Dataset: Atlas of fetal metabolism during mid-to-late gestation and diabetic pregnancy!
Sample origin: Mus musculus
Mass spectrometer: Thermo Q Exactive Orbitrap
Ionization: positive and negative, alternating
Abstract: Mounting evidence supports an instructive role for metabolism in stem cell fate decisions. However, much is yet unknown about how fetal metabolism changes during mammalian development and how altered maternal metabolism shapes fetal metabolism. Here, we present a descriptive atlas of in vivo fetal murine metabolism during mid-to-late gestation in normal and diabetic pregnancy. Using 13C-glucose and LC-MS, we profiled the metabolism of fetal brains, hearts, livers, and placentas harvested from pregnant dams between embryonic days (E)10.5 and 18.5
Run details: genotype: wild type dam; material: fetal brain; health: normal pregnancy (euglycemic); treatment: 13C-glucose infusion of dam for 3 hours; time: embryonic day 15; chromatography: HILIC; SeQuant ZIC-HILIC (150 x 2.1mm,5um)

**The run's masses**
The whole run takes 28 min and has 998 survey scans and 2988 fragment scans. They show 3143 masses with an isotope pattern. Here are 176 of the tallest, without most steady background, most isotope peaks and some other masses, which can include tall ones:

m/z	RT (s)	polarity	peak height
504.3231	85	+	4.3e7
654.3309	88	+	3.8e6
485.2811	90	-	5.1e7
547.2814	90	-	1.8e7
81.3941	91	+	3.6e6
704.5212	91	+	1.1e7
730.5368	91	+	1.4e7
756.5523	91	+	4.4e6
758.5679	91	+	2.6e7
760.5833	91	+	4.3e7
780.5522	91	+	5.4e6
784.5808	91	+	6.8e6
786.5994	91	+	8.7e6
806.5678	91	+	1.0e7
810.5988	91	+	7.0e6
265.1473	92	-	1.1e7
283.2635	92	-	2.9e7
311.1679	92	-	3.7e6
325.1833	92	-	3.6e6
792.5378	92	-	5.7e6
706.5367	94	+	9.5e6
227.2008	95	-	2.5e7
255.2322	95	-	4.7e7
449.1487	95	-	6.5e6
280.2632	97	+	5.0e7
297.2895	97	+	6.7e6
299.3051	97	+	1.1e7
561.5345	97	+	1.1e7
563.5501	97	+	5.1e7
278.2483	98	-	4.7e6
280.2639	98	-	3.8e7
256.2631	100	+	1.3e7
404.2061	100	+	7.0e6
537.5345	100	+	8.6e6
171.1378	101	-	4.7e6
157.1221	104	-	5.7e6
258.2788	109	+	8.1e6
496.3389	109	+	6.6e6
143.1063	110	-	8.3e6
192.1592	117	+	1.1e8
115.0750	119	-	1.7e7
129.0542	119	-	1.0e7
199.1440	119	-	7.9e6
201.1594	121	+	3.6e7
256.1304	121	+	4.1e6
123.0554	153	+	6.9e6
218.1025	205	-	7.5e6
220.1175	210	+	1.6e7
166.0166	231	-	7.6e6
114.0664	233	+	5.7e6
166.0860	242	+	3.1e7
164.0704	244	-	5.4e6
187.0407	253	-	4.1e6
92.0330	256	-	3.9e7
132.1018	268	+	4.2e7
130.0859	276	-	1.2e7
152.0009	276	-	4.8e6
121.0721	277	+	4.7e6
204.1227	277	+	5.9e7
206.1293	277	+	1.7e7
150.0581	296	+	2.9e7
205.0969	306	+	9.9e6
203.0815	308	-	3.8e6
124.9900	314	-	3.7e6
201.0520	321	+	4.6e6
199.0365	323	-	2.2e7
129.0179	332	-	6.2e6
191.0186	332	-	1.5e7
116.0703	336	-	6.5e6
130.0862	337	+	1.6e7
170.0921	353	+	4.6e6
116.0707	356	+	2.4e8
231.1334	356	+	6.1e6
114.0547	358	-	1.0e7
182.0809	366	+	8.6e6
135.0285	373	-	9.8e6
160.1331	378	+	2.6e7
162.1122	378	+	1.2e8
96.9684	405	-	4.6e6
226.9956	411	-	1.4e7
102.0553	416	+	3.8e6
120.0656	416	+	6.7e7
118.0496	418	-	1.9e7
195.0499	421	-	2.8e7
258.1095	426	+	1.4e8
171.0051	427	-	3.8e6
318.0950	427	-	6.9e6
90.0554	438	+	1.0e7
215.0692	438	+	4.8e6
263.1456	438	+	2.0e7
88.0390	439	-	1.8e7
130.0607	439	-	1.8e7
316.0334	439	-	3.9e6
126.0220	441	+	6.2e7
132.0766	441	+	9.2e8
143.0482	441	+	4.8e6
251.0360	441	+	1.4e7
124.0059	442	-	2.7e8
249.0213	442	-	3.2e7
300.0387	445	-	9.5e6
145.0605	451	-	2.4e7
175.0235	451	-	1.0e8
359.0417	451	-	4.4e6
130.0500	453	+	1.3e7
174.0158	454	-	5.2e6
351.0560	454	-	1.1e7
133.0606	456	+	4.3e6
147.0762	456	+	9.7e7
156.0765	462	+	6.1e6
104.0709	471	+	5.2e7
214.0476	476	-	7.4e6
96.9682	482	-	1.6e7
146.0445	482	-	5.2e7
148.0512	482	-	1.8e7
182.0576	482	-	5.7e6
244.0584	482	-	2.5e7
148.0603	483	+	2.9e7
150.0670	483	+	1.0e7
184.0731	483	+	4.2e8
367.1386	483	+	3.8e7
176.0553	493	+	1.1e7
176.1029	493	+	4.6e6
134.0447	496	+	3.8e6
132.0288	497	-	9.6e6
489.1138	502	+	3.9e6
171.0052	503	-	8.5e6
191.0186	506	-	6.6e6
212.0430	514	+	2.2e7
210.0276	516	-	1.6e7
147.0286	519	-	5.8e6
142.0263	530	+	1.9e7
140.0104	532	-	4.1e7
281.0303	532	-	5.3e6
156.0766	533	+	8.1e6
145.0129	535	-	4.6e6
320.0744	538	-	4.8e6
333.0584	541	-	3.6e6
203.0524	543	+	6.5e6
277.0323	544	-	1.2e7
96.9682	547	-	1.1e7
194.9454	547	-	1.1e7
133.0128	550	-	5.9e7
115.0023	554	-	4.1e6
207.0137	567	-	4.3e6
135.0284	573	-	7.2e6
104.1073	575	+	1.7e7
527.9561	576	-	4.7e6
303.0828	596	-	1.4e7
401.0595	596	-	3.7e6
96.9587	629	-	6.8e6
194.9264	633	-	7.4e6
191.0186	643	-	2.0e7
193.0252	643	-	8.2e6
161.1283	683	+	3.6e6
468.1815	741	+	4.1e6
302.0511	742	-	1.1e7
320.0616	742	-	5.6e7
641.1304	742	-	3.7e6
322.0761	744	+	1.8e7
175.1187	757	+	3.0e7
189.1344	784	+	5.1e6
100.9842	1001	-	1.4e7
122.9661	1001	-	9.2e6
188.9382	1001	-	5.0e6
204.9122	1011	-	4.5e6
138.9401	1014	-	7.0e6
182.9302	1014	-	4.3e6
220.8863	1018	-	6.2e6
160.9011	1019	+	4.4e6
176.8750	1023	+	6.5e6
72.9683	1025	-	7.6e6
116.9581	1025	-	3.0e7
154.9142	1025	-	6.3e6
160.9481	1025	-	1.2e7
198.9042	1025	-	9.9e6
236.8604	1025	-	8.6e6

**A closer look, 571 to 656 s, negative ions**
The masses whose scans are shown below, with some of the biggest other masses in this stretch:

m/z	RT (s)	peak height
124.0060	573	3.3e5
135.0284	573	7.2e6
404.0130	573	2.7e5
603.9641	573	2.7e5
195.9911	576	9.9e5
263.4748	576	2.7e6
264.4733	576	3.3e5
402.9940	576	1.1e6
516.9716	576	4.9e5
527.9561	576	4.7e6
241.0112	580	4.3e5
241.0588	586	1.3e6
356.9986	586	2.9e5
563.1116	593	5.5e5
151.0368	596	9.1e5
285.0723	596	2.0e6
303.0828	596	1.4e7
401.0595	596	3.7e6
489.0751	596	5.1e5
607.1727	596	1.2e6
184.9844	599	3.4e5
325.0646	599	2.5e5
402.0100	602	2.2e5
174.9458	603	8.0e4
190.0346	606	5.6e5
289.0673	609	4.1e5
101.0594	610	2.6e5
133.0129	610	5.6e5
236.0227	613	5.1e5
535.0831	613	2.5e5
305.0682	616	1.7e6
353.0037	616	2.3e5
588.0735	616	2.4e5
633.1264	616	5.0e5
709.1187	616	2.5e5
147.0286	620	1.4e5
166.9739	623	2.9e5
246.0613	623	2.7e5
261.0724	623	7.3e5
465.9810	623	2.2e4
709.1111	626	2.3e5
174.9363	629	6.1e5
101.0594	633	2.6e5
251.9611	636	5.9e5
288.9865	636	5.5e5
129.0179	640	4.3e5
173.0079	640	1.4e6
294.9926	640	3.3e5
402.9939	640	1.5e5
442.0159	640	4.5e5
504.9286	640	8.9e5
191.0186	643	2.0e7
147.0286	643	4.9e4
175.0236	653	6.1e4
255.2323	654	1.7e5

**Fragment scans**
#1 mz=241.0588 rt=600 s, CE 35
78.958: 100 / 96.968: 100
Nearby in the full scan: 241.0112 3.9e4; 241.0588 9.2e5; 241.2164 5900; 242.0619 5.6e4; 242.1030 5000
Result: C6H14N2O6P-; most likely C6H15N2O6P as [M-H]-. No structure assigned.

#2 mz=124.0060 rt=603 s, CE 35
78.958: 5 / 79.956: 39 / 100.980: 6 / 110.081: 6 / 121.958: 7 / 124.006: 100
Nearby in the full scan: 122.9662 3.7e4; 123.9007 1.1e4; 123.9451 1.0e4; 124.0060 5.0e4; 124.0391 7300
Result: Reads as inorganic or metal-containing ion.

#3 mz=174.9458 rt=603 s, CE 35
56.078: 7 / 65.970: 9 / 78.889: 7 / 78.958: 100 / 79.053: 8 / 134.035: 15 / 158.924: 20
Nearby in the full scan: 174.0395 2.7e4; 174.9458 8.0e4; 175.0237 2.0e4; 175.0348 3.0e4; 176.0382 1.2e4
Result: Reads as inorganic or metal-containing ion. This scan alone may not settle the call.

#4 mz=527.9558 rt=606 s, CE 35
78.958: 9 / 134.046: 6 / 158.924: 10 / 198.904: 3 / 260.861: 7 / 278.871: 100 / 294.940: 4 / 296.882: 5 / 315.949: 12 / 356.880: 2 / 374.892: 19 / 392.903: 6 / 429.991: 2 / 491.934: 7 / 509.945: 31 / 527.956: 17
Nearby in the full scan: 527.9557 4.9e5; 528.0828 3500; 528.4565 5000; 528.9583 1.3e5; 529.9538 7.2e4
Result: Reads as inorganic or metal-containing ion.

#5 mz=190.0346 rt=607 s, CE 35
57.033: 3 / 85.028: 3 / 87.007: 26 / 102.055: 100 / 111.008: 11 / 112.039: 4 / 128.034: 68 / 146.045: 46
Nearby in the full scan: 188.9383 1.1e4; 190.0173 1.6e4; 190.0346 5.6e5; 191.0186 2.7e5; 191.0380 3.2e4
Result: Best ion formula, uncertain: C6H8NO6-. The call may need more than this one scan.

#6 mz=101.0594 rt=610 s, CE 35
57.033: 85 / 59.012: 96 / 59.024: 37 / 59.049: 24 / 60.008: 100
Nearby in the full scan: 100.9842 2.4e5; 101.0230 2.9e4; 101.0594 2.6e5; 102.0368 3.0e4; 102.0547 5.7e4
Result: Mass differences fit C3H6 to 59.012. The spectrum may be mixed.

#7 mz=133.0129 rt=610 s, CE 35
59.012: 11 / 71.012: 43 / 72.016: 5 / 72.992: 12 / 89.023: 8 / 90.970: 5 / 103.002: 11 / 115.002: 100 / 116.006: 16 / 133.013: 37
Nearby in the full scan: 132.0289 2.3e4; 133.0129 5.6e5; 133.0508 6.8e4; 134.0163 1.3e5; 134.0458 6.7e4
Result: Mass differences fit H2O to 115.002, CH2O to 103.002, C2H4O2 to 72.992, C2H2O3 to 59.012.

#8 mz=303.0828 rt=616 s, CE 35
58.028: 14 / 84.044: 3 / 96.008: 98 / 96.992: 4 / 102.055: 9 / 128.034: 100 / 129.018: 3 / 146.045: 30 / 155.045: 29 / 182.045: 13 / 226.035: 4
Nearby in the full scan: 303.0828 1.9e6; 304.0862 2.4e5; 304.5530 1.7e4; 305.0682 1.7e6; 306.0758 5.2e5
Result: Likely spaglumic acid, CC(=O)NC(CC(=O)O)C(=O)NC(CCC(=O)O)C(=O)O or a close isomer (C11H16N2O8, [M-H]-).

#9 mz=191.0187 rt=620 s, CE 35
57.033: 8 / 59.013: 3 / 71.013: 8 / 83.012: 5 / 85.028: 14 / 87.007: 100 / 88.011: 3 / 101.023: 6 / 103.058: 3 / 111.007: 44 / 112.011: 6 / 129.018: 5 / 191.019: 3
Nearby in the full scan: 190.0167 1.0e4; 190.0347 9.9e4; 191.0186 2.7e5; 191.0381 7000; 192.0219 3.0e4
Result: C6H7O7-; most likely C6H8O7 as [M-H]-. No structure assigned.

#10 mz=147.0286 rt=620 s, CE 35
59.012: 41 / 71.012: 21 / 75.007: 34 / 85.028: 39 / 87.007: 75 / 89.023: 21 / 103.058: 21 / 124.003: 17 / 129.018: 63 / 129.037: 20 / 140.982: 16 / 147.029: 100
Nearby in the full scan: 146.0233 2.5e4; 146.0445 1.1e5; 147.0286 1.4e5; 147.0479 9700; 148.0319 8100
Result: Composition C5H7O5-; not identified further.

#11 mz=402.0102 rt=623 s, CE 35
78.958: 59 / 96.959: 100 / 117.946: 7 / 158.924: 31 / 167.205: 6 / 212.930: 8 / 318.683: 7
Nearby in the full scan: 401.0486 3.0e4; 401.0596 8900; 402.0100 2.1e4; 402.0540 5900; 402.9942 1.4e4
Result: Tentatively Cytidine 5'-diphosphate, N=c1ccn(C2OC(COP(=O)(O)OP(=O)(O)O)C(O)C2O)c(O)n1 (C9H15N3O11P2, [M-H]-). Some main peaks are unassigned, so the spectrum may be mixed.

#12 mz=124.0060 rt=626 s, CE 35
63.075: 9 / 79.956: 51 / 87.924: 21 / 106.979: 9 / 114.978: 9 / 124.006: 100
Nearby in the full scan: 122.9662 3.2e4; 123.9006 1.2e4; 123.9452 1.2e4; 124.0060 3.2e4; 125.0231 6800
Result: Reads as inorganic or metal-containing ion.

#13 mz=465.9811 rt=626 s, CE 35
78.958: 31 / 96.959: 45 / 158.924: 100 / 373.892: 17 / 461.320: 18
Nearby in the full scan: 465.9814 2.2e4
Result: Composition C9H15N3O13P3-; not identified further. Some main peaks are unassigned, so the spectrum may be mixed.

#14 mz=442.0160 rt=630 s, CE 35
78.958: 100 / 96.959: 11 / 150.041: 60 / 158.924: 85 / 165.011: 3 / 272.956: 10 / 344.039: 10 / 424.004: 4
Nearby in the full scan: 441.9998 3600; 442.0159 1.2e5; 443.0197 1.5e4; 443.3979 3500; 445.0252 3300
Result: Likely Guanosine diphosphate, Nc1nc(=O)c2ncn(C3OC(COP(=O)(O)OP(=O)(O)O)C(O)C3O)c2[nH]1 (C10H15N5O11P2, [M-H]-).

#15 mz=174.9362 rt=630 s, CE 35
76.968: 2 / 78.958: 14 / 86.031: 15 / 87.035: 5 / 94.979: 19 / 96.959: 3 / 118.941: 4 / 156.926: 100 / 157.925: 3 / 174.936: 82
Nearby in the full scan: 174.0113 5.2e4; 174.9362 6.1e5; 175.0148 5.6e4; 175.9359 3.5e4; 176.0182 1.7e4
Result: Reads as inorganic or metal-containing ion.

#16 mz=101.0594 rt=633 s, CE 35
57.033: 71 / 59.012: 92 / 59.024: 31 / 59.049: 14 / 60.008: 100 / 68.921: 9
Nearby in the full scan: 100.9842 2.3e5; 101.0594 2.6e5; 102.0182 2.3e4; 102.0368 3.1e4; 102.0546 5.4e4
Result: Mass differences fit C3H6 to 59.012. The spectrum may be mixed.

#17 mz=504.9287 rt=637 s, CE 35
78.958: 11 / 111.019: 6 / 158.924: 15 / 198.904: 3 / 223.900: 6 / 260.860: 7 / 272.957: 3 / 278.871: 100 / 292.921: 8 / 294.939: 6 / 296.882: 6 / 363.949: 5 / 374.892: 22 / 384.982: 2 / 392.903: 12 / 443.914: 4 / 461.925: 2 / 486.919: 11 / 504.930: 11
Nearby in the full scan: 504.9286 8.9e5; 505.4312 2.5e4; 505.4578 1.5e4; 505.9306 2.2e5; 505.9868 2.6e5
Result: Reads as inorganic or metal-containing ion.

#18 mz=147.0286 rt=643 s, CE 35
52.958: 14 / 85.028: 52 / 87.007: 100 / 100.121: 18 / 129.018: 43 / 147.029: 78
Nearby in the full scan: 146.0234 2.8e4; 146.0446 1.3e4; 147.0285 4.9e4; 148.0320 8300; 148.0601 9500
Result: Mass differences fit H2O to 129.018, C2H4O2 to 87.007.

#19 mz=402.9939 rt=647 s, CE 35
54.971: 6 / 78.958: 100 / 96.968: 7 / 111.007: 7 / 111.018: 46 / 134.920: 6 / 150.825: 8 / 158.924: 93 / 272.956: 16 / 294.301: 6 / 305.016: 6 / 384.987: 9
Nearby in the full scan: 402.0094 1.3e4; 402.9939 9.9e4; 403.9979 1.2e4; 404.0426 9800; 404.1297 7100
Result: Composition C9H13N2O12P2-; not identified further.

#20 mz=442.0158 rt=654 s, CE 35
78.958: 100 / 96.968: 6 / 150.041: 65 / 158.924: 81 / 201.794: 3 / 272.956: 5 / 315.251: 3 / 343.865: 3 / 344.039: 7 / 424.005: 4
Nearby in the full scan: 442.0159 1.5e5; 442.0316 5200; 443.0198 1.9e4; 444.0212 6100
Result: Likely Guanosine diphosphate, Nc1nc(=O)c2ncn(C3OC(COP(=O)(O)OP(=O)(O)O)C(O)C3O)c2[nH]1 (C10H15N5O11P2, [M-H]-).

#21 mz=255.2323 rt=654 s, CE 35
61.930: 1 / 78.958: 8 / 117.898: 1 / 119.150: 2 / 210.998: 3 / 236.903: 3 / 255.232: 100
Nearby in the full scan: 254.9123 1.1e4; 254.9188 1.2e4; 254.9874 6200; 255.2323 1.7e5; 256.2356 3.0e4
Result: C16H31O2-; most likely C16H32O2 as [M-H]-. No structure assigned.

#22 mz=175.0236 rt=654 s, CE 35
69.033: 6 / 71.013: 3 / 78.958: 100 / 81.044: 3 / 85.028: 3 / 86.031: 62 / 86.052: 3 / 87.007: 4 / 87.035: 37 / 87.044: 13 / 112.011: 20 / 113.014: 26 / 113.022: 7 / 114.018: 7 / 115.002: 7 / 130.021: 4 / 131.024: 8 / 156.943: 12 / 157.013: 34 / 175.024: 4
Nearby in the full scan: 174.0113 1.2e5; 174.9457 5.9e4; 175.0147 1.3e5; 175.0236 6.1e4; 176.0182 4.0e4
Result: Composition C6H7O6-; not identified further. This scan alone may not settle the call. Some main peaks are unassigned, so the spectrum may be mixed. The spectrum may be mixed.

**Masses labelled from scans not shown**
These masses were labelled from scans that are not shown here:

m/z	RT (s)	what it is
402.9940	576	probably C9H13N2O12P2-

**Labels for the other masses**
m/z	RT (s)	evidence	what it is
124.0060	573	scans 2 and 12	probably an inorganic or metal-containing ion
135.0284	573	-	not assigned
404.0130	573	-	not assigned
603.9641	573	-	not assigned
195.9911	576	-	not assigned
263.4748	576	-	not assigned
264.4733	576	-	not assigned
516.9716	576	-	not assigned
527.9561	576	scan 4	probably an inorganic or metal-containing ion
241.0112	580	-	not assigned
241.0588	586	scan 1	probably C6H15N2O6P [M-H]-
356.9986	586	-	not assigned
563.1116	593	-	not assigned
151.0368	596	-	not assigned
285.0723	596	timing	probably [M-H-H2O]- of the molecule that gives 303.0828 (likely spaglumic acid or an isomer)
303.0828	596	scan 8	likely spaglumic acid or an isomer, C11H16N2O8 [M-H]-
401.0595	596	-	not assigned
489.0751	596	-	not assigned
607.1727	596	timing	probably [2M-H]- of the molecule that gives 303.0828 (likely spaglumic acid or an isomer)
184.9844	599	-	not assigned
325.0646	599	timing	probably [M+Na-2H]- of the molecule that gives 303.0828 (likely spaglumic acid or an isomer)
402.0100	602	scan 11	tentatively Cytidine 5'-diphosphate, C9H15N3O11P2 [M-H]- (the spectrum may be mixed)
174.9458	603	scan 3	probably an inorganic or metal-containing ion
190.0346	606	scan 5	tentatively C6H8NO6-
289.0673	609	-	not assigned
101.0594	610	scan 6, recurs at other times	not assigned (perhaps background, or a peak's tail)
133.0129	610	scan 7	not assigned
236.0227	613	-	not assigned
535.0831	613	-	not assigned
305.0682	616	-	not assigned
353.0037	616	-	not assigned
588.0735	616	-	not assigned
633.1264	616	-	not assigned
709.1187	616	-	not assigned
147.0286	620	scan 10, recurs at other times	probably C5H7O5- (perhaps background, or a peak's tail)
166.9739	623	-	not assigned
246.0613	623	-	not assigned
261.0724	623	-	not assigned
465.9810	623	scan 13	probably C9H15N3O13P3- (the spectrum may be mixed)
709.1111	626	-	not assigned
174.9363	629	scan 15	probably an inorganic or metal-containing ion
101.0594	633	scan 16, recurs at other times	not assigned (perhaps background, or a peak's tail)
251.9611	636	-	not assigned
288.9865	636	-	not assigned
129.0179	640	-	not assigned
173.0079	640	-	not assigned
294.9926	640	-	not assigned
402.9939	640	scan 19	probably C9H13N2O12P2-
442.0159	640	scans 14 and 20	likely Guanosine diphosphate, C10H15N5O11P2 [M-H]-
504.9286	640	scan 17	probably an inorganic or metal-containing ion
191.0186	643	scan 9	probably C6H8O7 [M-H]-
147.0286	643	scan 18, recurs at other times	not assigned (perhaps background, or a peak's tail)
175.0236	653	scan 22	probably C6H7O6- (the spectrum may be mixed)
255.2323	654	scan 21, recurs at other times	probably C16H32O2 [M-H]- (perhaps background, or a peak's tail)

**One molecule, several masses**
- At 596 s, 4 masses probably come from one molecule, likely spaglumic acid or an isomer (C11H16N2O8): 303.0828 [M-H]-, 325.0646 [M+Na-2H]-, 285.0723 [M-H-H2O]- and 607.1727 [2M-H]-.